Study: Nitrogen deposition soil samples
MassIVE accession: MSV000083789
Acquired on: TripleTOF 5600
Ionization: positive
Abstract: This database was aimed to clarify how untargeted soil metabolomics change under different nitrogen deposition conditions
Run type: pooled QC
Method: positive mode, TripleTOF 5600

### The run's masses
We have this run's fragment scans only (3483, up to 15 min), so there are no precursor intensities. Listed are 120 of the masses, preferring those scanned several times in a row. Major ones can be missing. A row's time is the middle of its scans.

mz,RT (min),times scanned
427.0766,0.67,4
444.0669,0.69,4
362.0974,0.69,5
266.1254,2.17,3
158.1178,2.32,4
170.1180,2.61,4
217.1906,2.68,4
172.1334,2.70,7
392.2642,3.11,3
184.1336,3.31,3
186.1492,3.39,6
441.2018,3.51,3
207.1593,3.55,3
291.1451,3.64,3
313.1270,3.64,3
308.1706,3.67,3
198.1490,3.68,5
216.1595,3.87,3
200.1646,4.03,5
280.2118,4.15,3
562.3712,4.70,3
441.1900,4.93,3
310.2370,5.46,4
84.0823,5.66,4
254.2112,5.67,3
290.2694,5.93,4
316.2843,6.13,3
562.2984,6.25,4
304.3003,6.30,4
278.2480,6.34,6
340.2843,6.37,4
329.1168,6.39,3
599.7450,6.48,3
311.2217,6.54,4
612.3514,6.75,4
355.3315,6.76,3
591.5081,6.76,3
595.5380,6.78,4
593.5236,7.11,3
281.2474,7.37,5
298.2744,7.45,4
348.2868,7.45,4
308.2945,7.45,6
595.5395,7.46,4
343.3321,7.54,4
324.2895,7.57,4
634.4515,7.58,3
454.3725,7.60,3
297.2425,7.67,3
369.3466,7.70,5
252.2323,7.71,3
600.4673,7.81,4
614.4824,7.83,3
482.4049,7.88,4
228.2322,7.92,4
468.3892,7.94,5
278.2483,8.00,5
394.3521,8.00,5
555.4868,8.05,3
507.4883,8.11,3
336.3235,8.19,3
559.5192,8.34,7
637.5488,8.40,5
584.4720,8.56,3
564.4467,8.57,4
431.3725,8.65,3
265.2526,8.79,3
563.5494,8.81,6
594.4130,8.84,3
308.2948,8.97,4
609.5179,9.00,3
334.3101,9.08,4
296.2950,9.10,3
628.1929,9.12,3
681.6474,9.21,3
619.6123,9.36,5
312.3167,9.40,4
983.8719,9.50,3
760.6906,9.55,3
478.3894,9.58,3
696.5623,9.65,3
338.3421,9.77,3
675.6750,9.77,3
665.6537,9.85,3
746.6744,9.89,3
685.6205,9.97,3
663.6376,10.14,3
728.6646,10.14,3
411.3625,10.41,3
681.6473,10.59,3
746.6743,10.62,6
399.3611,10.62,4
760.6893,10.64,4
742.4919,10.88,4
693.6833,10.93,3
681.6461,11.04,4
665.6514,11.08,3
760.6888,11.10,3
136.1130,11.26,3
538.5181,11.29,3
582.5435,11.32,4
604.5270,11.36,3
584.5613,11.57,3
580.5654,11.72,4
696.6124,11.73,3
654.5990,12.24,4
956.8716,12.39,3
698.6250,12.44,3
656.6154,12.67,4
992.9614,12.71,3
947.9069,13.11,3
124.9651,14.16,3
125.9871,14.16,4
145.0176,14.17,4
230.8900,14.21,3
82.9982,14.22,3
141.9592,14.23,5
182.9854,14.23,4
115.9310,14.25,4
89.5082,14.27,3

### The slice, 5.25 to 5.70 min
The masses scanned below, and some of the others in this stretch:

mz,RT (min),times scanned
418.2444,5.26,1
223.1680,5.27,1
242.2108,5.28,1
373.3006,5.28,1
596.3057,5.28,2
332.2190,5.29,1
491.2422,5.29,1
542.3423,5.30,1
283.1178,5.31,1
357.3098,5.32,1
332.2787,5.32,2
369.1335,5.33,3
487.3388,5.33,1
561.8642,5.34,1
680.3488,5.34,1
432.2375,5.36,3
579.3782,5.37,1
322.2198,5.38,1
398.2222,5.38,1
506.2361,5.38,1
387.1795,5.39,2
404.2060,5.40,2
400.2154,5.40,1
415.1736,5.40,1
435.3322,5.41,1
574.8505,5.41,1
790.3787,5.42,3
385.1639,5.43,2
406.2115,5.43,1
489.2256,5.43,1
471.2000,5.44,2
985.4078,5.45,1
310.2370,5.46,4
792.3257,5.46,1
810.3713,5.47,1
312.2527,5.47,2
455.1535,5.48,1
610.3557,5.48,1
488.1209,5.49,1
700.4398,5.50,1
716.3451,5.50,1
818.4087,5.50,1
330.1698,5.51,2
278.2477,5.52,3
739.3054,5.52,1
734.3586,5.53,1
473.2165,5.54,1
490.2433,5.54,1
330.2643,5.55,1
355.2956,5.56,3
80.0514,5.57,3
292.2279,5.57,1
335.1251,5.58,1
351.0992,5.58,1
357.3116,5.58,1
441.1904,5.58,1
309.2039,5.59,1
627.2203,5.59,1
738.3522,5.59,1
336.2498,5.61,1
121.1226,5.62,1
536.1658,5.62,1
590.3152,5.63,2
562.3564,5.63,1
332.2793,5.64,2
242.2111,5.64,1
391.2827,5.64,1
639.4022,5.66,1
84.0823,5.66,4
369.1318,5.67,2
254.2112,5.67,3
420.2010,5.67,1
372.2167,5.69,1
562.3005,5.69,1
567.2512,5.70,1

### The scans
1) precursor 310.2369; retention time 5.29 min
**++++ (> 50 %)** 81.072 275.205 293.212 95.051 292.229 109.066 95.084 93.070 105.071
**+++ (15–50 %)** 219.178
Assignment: Ion formula C18H32NO3+; adduct and structure open.
Annotated peaks: 293.212: C18H29O3+ (loss of NH3); 292.229: C18H30NO2+ (loss of H2O); 109.066: C7H9O+; 105.071: C8H9+; 95.084: C7H11+; 95.051: C6H7O+; 93.070: C7H9+; 81.072: C6H9+

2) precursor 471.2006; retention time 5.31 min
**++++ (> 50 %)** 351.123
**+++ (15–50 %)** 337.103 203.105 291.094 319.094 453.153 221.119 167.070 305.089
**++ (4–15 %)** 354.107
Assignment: Tentative composition C26H31O8+. A better scan would help confirm this.
Annotated peaks: 351.123: C21H19O5+; 221.119: C13H17O3+; 203.105: C13H15O2+; 167.070: C9H11O3+

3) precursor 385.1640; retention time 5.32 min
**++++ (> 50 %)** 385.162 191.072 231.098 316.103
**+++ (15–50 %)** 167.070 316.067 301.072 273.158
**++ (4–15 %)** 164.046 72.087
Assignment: Tentative composition C22H25O6+. Another ion of the same compound would help confirm this.

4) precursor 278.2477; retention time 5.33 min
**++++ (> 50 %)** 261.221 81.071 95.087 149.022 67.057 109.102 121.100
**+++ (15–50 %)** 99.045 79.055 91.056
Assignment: Ion formula C18H32NO+; adduct and structure open.
Annotated peaks: 261.221: C18H29O+ (loss of NH3); 121.100: C9H13+; 109.102: C8H13+; 95.087: C7H11+; 91.056: C7H7+; 81.071: C6H9+; 79.055: C6H7+

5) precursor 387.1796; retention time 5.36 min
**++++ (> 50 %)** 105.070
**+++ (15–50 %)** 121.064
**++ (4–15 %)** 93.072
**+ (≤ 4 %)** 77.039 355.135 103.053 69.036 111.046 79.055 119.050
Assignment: Likely formula C22H26O6 ([M+H]+, ion C22H27O6+).
Possible structures for C22H26O6 [M+H]+ (probability): 51% Cc1ccc(C2OC3COC(c4ccc(C)cc4)OC3C(C(O)CO)O2)cc1; 5% Cc1ccc(C2OCC(C3OC(c4ccc(C)cc4)OC3C(O)CO)O2)cc1; 4% Cc1ccc(C2OCC(C(O)C(O)C3COC(c4ccc(C)cc4)O3)O2)cc1; 40% something else
Annotated peaks: 121.064: C8H9O+; 105.070: C8H9+; 93.072: C7H9+

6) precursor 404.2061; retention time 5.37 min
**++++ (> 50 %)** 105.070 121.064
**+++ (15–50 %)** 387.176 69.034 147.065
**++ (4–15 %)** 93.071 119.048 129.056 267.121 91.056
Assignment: Comes out with scan 5, and the two masses fit one molecule, C22H26O6, as [M+H]+ there and [M+NH4]+ here. So this ion is probably C22H30NO6+.
Possible structures for C22H26O6 [M+NH4]+ (probability): 38% Cc1ccc(C2OC3COC(c4ccc(C)cc4)OC3C(C(O)CO)O2)cc1; 6% Cc1cccc(C2OC3COC(c4cccc(C)c4)OC3C(C(O)CO)O2)c1; 5% Cc1ccccc1C1OC2COC(c3ccccc3C)OC2C(C(O)CO)O1; 4% Cc1ccc(C2OCC(C3OC(c4ccc(C)cc4)OC3C(O)CO)O2)cc1; 47% something else
Annotated peaks: 267.121: C14H19O5+; 147.065: C6H11O4+; 129.056: C6H9O3+; 121.064: C8H9O+; 119.048: C8H7O+; 105.070: C8H9+; 93.071: C7H9+; 91.056: C7H7+; 69.034: C4H5O+

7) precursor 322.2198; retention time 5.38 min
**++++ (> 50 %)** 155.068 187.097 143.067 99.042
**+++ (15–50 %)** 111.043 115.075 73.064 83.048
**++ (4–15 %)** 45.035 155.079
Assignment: Fragments with one fitting formula: 45.035 C2H5O+. No formula scored well. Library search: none.

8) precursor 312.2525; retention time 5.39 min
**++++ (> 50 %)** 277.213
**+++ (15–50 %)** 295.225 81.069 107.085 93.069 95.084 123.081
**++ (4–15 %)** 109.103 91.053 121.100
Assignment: Ion formula C18H34NO3+; adduct and structure open.
Annotated peaks: 295.225: C18H31O3+ (loss of NH3); 123.081: C8H11O+; 109.103: C8H13+; 107.085: C8H11+; 95.084: C7H11+; 93.069: C7H9+; 91.053: C7H7+; 81.069: C6H9+

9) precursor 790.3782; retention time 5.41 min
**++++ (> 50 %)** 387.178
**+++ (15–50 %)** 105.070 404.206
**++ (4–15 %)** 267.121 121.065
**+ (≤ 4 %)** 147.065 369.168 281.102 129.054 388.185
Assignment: Appears at about the same time as scan 5, and together they fit one molecule, C22H26O6, as [M+H]+ there and [2M+NH4]+ here. That would make the ion C44H56NO12+.
Annotated peaks: 267.121: C14H19O5+; 121.065: C8H9O+; 105.070: C8H9+

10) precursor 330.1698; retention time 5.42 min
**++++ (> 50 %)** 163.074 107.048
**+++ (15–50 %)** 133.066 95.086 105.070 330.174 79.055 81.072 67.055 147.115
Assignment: [M+NH4]+ of C19H20O4; a weak lead is c1cc(OCC2CO2)ccc1Cc1ccc(OCC2CO2)cc1 or something close to it.
Annotated peaks: 330.174: C19H24NO4+ precursor; 163.074: C10H11O2+; 133.066: C9H9O+; 107.048: C7H7O+; 105.070: C8H9+; 95.086: C7H11+; 81.072: C6H9+; 79.055: C6H7+; 67.055: C5H7+

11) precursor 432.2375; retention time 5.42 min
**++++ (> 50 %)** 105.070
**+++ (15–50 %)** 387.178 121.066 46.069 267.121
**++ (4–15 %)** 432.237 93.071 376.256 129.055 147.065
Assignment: Tentative composition C24H34NO6+.
Annotated peaks: 432.237: C24H34NO6+ precursor; 387.178: C22H27O6+ (loss of C2H7N); 267.121: C14H19O5+; 147.065: C6H11O4+; 129.055: C6H9O3+; 121.066: C8H9O+; 105.070: C8H9+; 93.071: C7H9+

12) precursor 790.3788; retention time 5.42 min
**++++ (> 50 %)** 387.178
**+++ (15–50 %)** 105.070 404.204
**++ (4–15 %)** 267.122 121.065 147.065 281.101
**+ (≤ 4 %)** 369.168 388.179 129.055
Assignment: Elutes with scan 5, and the two masses fit one molecule, C22H26O6, as [M+H]+ there and [2M+NH4]+ here. That would make the ion C44H56NO12+.
Annotated peaks: 281.101: C14H17O6+; 267.122: C14H19O5+; 147.065: C6H11O4+; 121.065: C8H9O+; 105.070: C8H9+

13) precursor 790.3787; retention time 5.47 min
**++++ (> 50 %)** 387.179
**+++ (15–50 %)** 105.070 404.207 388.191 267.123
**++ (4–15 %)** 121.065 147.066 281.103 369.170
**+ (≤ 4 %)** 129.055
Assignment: Appears at about the same time as scan 5, and together they fit one molecule, C22H26O6, as [M+H]+ there and [2M+NH4]+ here. The ion is then C44H56NO12+.
Annotated peaks: 388.191: C25H26NO3+; 369.170: C22H25O5+; 281.103: C14H17O6+; 267.123: C14H19O5+; 147.066: C6H11O4+; 121.065: C8H9O+; 105.070: C8H9+

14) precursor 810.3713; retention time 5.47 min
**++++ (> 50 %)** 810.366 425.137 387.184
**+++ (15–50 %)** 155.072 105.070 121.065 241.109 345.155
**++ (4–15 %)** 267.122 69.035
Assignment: No formula scored well. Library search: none.

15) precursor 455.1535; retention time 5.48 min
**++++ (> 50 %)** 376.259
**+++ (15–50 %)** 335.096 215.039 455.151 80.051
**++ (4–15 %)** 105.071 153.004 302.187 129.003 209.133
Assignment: Fragments with one fitting formula: 80.051 C5H6N+. No formula scored well. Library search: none.

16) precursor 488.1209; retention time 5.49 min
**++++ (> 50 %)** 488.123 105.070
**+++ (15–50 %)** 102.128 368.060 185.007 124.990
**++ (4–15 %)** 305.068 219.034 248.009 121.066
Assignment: Fragments with one fitting formula: 102.128 C6H16N+. Ranked ion formulas (unconfirmed): C20H26NO11S+ 0.39. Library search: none.

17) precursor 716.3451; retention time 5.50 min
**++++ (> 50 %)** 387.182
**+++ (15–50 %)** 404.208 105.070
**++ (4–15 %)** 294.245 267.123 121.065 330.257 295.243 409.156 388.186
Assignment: Ranked ion formulas (unconfirmed): C41H50NO10+ 0.20; C34H54NO15+ 0.12. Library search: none.

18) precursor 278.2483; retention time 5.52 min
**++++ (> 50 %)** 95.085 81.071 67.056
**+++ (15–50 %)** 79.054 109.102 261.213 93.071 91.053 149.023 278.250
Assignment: A weak lead: FA 18:3 amide, C18H31NO, [M+H]+.
Annotated peaks: 278.250: C18H32NO+ precursor; 109.102: C8H13+; 95.085: C7H11+; 93.071: C7H9+; 91.053: C7H7+; 81.071: C6H9+; 79.054: C6H7+; 67.056: C5H7+

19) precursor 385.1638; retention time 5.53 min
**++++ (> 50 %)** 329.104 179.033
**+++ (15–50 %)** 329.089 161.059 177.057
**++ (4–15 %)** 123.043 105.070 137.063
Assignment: Likely formula C22H24O6 ([M+H]+, ion C22H25O6+).
Annotated peaks: 329.104: C18H17O6+ (loss of C4H8); 179.033: C9H7O4+; 177.057: C10H9O3+; 161.059: C10H9O2+; 123.043: C7H7O2+; 105.070: C8H9+

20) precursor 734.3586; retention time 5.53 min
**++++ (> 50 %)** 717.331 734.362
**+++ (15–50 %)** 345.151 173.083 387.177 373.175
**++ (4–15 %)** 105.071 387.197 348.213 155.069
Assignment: Mass differences fit NH3 to 717.331. Ranked ion formulas (unconfirmed): C34H56NO16+ 0.52; C47H48N3O5+ 0.14; C41H52NO11+ 0.14. Top candidate: [M+NH4]+ of C34H52O16. If C34H56NO16+: assigned ions: 717.331 C34H53O16+, 387.197 C26H27O3+, 345.151 C23H21O3+, 173.083 C8H13O4+, 155.069 C8H11O3+, 105.071 C8H9+. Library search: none.

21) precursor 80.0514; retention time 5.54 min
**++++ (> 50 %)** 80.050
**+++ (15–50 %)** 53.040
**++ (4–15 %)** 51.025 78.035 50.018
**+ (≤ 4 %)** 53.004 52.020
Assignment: Ion formula C5H6N+; adduct and structure open.
Annotated peaks: 80.050: C5H6N+ precursor; 53.040: C4H5+ (loss of HCN); 51.025: C4H3+ (loss of CH3N)

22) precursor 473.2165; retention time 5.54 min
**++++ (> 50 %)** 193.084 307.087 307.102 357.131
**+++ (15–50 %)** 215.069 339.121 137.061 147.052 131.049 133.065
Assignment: Tentative composition C26H33O8+. A better scan would help confirm this.
Annotated peaks: 357.131: C20H21O6+; 339.121: C20H19O5+; 215.069: C13H11O3+; 193.084: C11H13O3+; 137.061: C8H9O2+; 133.065: C9H9O+; 131.049: C9H7O+

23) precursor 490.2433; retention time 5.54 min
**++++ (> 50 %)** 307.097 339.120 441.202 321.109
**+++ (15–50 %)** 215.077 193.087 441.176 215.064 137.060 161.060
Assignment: Tentative composition C26H36NO8+. Another ion of the same compound would help confirm this. Some main peaks are unassigned, so the spectrum may be mixed.

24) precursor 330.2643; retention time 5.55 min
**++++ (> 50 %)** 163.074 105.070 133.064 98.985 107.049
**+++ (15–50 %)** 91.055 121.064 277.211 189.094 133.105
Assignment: Tentative composition C18H36NO4+.
Annotated peaks: 133.064: C9H9O+; 121.064: C8H9O+; 107.049: C7H7O+; 105.070: C8H9+; 91.055: C7H7+

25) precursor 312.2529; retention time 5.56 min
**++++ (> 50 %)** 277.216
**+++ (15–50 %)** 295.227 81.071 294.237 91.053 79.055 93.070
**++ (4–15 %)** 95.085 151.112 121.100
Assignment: Level 3: related to the [M+NH4]+ ion of 5-(1,2,4a,5-tetramethyl-7-oxo-3,4,8,8a-tetrahydro-2H-naphthalen-1-yl)-3-methylpentanoic acid, CC1=CC(=O)CC2C1(C)CCC(C)C2(C)CCC(C)CC(=O)O, with -C2H2 (-26.0157 Da). Ion C18H34NO3+, neutral C18H30O3. The scaffold is a hypothesis.
Annotated peaks: 295.227: C18H31O3+ (loss of NH3); 277.216: C18H29O2+ (loss of H2O + NH3); 151.112: C10H15O+; 121.100: C9H13+; 95.085: C7H11+; 93.070: C7H9+; 91.053: C7H7+; 81.071: C6H9+; 79.055: C6H7+

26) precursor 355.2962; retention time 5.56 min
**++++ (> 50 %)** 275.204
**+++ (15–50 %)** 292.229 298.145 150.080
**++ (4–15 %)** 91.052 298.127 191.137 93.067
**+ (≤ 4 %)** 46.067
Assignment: Tentative composition C20H39N2O3+. Another ion of the same compound would help confirm this. Some main peaks are unassigned, so the spectrum may be mixed.

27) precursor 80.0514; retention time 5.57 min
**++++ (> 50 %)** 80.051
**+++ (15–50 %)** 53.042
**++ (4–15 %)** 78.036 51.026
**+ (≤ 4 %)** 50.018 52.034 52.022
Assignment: Ion formula C5H6N+; adduct and structure open.

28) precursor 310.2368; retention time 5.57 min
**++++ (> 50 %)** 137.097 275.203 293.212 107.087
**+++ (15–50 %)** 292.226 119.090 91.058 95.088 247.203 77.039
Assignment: Ion formula C18H32NO3+; adduct and structure open.
Annotated peaks: 293.212: C18H29O3+ (loss of NH3); 292.226: C18H30NO2+ (loss of H2O); 275.203: C18H27O2+ (loss of H2O + NH3); 137.097: C9H13O+; 107.087: C8H11+; 95.088: C7H11+; 77.039: C6H5+

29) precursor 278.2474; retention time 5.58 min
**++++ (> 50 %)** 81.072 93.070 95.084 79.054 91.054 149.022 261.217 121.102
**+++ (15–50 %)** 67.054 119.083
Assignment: Ion formula C18H32NO+; adduct and structure open.
Annotated peaks: 121.102: C9H13+; 93.070: C7H9+; 91.054: C7H7+; 81.072: C6H9+; 79.054: C6H7+; 67.054: C5H7+

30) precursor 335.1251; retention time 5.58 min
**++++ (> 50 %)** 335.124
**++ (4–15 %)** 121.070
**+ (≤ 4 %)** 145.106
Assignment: Ion formula C19H20NaO4+; adduct and structure open. Another ion of the same compound would help confirm this.

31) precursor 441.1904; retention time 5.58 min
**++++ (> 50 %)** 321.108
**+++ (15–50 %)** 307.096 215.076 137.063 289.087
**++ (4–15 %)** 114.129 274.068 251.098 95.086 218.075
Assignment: Tentative composition C25H29O7+. A better scan would help confirm this. Some main peaks are unassigned, so the spectrum may be mixed.

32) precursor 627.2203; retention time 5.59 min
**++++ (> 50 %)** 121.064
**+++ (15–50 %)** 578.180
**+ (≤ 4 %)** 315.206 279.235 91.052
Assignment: Ranked ion formulas (unconfirmed): C24H39N2O17+ 0.11. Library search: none.

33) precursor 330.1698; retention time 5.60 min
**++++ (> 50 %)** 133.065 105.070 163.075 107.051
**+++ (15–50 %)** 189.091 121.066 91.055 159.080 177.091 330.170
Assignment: [M+NH4]+ of C19H20O4; a weak lead is c1cc(OCC2CO2)ccc1Cc1ccc(OCC2CO2)cc1 or something close to it.
Possible structures for C19H20O4 [M+NH4]+ (probability): 30% c1cc(OCC2CO2)ccc1Cc1ccc(OCC2CO2)cc1; 12% c1ccc(OCC2CO2)c(Cc2ccccc2OCC2CO2)c1; 7% c1ccc(OCC2CO2)c(Cc2ccc(OCC3CO3)cc2)c1; 51% something else
Annotated peaks: 330.170: C19H24NO4+ precursor; 189.091: C12H13O2+; 177.091: C11H13O2+; 163.075: C10H11O2+; 159.080: C11H11O+; 133.065: C9H9O+; 121.066: C8H9O+; 107.051: C7H7O+; 105.070: C8H9+; 91.055: C7H7+

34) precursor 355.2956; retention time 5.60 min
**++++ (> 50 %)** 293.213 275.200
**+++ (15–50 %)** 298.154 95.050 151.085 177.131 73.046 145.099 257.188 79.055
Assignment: Tentative composition C20H39N2O3+. Another ion of the same compound would help confirm this. Some main peaks are unassigned, so the spectrum may be mixed.

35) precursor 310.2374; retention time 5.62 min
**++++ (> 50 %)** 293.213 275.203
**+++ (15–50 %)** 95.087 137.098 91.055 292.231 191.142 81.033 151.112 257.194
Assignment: Ion formula C18H32NO3+; adduct and structure open.
Annotated peaks: 293.213: C18H29O3+ (loss of NH3); 292.231: C18H30NO2+ (loss of H2O); 275.203: C18H27O2+ (loss of H2O + NH3); 191.142: C13H19O+; 151.112: C10H15O+; 137.098: C9H13O+; 95.087: C7H11+; 91.055: C7H7+; 81.033: C5H5O+

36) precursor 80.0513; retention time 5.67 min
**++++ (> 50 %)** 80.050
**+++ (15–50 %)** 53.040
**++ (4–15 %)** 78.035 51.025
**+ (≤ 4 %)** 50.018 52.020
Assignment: Ion formula C5H6N+; adduct and structure open.
Annotated peaks: 80.050: C5H6N+ precursor; 53.040: C4H5+ (loss of HCN)

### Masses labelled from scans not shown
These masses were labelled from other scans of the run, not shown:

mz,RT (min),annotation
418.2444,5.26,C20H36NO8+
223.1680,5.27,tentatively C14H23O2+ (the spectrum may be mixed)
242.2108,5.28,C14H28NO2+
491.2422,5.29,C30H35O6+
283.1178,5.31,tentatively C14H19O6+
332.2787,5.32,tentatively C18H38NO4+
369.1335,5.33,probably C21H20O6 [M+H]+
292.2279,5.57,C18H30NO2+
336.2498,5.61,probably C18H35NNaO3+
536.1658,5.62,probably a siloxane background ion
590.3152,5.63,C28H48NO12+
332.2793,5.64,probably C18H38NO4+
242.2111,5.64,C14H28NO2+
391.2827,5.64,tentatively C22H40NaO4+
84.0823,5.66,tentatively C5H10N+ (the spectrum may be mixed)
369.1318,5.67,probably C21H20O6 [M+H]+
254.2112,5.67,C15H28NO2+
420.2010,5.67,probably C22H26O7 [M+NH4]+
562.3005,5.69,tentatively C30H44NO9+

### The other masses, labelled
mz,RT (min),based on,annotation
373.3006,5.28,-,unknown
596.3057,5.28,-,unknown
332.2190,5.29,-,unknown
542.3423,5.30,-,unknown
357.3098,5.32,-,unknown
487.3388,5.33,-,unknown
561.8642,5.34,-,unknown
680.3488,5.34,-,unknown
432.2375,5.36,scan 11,tentatively C24H34NO6+
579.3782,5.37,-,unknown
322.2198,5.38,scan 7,unknown
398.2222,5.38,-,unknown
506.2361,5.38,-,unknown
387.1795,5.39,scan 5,probably C22H26O6 [M+H]+
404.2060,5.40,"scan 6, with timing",probably [M+NH4]+ of the molecule that gives 387.1795 (C22H26O6)
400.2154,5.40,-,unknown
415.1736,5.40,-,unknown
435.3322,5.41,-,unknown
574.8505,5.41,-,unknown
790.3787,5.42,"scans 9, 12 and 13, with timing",probably [2M+NH4]+ of the molecule that gives 387.1795 (C22H26O6)
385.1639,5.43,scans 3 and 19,probably C22H24O6 [M+H]+
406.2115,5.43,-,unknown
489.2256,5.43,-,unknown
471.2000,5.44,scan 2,tentatively C26H31O8+
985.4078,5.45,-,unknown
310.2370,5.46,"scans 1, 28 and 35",C18H32NO3+
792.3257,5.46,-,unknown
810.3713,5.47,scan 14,unknown
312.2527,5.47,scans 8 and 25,probably C18H30O3 [M+NH4]+
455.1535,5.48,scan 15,unknown
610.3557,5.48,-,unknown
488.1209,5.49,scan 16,unknown
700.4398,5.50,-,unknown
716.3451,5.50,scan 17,unknown
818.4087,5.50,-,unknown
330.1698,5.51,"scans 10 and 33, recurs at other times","tentatively c1cc(OCC2CO2)ccc1Cc1ccc(OCC2CO2)cc1 or an isomer, C19H20O4 [M+NH4]+, usually a lab contaminant (perhaps background, or a peak's tail)"
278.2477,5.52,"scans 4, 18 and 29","tentatively FA 18:3 amide, C18H31NO [M+H]+"
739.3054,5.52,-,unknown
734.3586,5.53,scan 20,unknown
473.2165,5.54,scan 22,tentatively C26H33O8+
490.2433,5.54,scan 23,tentatively C26H36NO8+ (the spectrum may be mixed)
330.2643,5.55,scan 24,tentatively C18H36NO4+
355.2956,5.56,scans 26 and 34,tentatively C20H39N2O3+ (the spectrum may be mixed)
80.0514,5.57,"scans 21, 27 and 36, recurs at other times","C5H6N+ (perhaps background, or a peak's tail)"
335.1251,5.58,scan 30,probably C19H20NaO4+
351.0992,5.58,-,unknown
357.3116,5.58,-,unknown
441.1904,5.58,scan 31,tentatively C25H29O7+ (the spectrum may be mixed)
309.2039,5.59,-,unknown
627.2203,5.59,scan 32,unknown
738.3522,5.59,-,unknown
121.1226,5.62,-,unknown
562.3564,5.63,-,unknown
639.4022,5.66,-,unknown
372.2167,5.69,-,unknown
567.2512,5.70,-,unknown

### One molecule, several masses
- At 5.39 min, 3 masses probably come from one molecule, C22H26O6: 387.1795 [M+H]+, 404.2060 [M+NH4]+ and 790.3787 [2M+NH4]+.